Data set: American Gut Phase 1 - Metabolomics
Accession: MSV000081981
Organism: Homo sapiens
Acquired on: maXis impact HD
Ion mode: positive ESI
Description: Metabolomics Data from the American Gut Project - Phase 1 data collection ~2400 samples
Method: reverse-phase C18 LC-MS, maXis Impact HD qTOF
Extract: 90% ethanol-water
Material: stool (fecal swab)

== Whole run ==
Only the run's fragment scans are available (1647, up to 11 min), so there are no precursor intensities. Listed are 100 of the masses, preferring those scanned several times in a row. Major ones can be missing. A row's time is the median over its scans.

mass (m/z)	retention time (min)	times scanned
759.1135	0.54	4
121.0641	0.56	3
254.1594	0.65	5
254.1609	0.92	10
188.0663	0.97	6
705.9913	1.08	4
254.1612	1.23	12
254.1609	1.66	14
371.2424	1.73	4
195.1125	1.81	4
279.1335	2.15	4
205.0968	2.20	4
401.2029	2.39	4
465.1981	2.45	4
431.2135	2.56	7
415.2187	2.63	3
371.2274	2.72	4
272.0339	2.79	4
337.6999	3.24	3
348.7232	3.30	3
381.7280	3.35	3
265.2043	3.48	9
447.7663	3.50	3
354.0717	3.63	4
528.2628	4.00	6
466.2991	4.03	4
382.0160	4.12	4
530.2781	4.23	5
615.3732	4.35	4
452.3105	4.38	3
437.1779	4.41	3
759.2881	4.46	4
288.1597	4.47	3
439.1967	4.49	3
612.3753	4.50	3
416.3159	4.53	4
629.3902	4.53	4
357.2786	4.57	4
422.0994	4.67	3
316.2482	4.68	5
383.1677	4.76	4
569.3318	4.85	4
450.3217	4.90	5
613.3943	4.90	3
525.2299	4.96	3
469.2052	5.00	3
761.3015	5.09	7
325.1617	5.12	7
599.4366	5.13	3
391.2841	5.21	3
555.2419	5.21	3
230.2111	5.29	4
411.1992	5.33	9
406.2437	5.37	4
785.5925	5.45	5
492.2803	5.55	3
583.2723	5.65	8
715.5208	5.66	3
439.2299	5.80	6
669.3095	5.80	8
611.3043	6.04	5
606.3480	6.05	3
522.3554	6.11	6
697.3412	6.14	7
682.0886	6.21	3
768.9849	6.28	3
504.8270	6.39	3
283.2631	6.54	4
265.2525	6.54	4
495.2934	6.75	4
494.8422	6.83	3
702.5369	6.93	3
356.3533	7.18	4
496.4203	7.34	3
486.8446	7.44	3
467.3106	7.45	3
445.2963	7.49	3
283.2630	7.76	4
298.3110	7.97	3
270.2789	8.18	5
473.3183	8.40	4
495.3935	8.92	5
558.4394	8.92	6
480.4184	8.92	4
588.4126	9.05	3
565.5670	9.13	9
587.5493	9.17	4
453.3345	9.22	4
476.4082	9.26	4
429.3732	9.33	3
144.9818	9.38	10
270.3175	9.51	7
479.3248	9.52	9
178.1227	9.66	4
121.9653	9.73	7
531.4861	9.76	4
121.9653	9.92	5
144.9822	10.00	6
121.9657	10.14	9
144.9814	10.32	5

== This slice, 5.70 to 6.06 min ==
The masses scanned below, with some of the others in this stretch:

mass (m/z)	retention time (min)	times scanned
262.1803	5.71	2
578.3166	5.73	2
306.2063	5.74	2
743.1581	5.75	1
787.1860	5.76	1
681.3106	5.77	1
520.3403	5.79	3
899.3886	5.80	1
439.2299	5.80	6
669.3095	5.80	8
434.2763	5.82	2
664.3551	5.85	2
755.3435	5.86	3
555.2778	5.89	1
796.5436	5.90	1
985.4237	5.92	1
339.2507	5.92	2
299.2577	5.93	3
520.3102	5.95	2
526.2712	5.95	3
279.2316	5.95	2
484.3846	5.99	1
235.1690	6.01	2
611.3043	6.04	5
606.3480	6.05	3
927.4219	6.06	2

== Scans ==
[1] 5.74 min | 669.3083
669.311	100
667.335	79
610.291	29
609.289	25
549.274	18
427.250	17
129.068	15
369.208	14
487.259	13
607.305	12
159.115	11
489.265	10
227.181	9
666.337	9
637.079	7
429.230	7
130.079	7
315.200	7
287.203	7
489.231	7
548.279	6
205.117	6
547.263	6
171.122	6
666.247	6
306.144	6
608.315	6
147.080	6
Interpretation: Tentative composition C31H50NaO14+. This scan alone may not settle the call.

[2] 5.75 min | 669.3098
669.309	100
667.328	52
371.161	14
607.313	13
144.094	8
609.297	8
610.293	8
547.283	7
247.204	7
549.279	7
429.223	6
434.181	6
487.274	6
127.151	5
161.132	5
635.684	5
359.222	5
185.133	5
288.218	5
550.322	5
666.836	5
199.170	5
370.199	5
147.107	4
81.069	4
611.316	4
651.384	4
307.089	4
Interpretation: Tentative composition C31H50NaO14+. This scan alone may not settle the call.

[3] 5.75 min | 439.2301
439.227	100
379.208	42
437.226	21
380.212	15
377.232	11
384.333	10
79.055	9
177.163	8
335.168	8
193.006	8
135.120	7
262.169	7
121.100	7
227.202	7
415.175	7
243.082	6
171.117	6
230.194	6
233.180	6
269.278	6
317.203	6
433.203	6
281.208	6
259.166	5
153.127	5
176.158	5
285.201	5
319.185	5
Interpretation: Tentative composition C21H36NaO8+.

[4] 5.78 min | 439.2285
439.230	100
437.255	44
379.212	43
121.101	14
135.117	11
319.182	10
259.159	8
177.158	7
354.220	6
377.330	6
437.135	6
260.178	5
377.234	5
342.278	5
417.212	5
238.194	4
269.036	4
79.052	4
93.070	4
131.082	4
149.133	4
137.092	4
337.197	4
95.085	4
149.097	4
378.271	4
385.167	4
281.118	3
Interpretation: Tentative composition C21H36NaO8+. This scan alone may not settle the call.

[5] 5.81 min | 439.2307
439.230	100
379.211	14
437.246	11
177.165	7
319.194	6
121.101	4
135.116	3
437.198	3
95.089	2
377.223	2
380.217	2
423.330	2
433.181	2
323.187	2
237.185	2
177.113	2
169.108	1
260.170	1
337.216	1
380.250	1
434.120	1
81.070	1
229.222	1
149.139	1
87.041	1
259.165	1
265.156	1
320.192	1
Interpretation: Tentative composition C21H36NaO8+. This scan alone may not settle the call.

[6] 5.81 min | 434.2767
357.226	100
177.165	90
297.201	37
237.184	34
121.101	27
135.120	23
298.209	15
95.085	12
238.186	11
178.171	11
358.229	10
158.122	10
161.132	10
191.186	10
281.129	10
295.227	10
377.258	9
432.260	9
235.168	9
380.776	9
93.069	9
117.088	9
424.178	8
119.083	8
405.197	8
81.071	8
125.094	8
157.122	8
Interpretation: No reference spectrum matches. No formula scored well. Low-mass fragments fit 161.132 C12H17+, 157.122 C9H17O2+, 121.101 C9H13+, 95.085 C7H11+, 93.069 C7H9+.

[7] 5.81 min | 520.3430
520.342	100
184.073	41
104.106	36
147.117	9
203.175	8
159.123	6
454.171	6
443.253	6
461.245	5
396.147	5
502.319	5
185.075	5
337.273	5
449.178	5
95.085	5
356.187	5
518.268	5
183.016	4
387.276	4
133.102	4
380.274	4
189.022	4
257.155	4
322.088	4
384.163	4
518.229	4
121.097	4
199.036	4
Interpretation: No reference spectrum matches. No formula scored well. Low-mass fragments fit 159.123 C6H15N4O+, 147.117 C11H15+, 121.097 C4H13N2O2+, 104.106 C5H14NO+, 95.085 C7H11+. Commonly read as 104.106 (choline), though other structures fit.

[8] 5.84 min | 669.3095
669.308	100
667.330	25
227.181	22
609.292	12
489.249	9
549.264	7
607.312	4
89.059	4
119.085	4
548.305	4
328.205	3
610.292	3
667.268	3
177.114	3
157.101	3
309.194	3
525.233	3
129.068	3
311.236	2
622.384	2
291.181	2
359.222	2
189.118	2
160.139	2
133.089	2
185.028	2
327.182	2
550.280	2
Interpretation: Tentative composition C31H50NaO14+. This scan alone may not settle the call.

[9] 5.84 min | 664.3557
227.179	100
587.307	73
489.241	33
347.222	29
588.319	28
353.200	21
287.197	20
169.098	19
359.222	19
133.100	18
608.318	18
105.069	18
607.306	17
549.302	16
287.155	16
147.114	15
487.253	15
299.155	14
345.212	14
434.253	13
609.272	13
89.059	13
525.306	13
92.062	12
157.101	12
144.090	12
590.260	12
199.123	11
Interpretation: Tentative composition C31H54NO14+. This scan alone may not settle the call. Estimated probability 0.68.
Annotated peaks:
588.319: C25H50NO14+ (C6H4 lost)
549.302: C30H45O9+
487.253: C24H39O10+
359.222: C22H31O4+
347.222: C24H29NO+•
227.179: C17H23+
157.101: C12H13+
133.100: C10H13+
105.069: C8H9+
92.062: C7H8+•
89.059: C4H9O2+

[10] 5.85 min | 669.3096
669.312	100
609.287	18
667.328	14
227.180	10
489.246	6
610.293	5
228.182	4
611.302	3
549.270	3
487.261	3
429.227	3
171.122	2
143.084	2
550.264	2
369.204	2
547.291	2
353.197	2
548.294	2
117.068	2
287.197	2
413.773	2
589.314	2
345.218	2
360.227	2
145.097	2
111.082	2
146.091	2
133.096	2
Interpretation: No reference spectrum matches. No formula scored well. Losses from the precursor: C2H4O2 to 609.287, C6H12O6 to 489.246. Low-mass fragments fit 143.084 C11H11+, 133.096 C5H13N2O2+.

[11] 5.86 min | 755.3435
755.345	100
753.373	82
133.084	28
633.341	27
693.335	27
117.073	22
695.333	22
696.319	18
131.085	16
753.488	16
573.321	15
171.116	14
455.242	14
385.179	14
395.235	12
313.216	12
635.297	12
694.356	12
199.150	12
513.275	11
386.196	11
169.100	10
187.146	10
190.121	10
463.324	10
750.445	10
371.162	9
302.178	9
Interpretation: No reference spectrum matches. No formula scored well. Low-mass fragments fit 171.116 C13H15+, 169.100 C13H13+, 131.085 C10H11+.

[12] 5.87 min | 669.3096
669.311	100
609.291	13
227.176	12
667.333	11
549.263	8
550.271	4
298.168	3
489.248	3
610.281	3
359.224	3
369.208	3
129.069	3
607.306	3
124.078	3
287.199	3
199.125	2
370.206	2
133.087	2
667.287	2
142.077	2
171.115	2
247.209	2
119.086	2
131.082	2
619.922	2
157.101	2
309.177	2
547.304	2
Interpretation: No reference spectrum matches. No formula scored well. Low-mass fragments fit 131.082 C5H11N2O2+, 129.069 C10H9+.

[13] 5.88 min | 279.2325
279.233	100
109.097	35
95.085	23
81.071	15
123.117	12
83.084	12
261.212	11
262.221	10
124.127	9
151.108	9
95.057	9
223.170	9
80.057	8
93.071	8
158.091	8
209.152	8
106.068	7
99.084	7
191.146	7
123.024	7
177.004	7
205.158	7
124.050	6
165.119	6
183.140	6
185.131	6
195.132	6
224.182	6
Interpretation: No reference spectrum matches. No formula scored well. Losses from the precursor: C4H8 to 223.170. Low-mass fragments fit 95.085 C7H11+.

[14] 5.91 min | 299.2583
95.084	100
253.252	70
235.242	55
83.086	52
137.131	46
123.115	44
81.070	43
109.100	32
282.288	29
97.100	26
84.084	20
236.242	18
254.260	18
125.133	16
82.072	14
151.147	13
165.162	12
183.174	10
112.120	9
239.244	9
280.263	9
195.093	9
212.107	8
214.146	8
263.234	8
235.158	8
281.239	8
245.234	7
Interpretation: C18H35O3+; most likely C18H34O3 as [M+H]+. No structure assigned. Estimated probability 0.77.
Annotated peaks:
253.252: C17H33O+ (CH2O2 lost)
235.242: C17H31+ (CH2O2 + H2O lost)
183.174: C12H23O+
151.147: C11H19+
109.100: C8H13+
97.100: C7H13+
95.084: C7H11+
83.086: C6H11+
81.070: C6H9+

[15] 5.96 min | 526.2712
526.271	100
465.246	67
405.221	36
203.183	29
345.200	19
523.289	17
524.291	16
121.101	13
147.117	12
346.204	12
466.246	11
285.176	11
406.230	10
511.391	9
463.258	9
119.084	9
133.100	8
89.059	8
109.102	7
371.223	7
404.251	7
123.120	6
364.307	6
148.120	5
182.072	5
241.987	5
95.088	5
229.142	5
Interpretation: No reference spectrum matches. No formula scored well. Low-mass fragments fit 121.101 C9H13+, 89.059 C4H9O2+.

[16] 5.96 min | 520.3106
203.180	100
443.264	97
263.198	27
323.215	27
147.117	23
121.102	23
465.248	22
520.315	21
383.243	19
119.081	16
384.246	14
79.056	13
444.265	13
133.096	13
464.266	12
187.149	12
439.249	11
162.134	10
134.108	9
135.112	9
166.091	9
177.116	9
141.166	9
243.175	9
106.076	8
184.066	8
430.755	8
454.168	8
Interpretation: Tentative composition C25H46NO10+. This scan alone may not settle the call.

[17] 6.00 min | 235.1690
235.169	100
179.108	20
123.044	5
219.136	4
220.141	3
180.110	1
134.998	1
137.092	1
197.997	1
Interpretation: Ion formula C15H23O2+; adduct and structure open. This scan alone may not settle the call.

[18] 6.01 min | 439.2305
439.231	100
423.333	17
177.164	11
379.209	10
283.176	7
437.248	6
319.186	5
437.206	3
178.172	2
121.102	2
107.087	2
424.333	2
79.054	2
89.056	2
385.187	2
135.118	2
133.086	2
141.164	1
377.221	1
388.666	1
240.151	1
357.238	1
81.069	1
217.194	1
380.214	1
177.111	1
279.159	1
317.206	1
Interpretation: Tentative composition C21H36NaO8+. This scan alone may not settle the call.

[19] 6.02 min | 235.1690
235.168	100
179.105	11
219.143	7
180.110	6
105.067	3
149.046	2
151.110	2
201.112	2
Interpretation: Ion formula C15H23O2+; adduct and structure open. This scan alone may not settle the call.

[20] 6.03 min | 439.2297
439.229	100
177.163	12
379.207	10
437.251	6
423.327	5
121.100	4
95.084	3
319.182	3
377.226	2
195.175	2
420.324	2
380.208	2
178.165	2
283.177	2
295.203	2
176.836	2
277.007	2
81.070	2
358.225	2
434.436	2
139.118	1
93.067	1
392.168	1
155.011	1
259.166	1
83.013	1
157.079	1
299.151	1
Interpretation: Tentative composition C21H36NaO8+.

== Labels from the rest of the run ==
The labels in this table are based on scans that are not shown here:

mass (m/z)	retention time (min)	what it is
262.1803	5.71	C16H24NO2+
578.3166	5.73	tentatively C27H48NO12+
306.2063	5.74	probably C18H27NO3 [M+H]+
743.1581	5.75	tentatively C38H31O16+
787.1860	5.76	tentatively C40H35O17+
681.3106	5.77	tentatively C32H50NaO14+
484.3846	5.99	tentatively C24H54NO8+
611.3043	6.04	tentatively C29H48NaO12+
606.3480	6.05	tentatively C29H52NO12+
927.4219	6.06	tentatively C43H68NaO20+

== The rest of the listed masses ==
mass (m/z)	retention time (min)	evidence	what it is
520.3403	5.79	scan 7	unknown
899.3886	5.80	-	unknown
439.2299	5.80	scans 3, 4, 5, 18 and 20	tentatively C21H36NaO8+
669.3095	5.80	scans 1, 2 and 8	tentatively C31H50NaO14+
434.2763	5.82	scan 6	unknown
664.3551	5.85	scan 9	tentatively C31H54NO14+
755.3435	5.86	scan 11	unknown
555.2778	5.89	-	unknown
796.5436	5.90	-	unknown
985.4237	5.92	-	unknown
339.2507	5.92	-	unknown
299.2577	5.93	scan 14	probably C18H34O3 [M+H]+
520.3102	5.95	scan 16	tentatively C25H46NO10+
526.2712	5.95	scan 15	unknown
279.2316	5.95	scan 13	unknown
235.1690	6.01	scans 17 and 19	probably C15H23O2+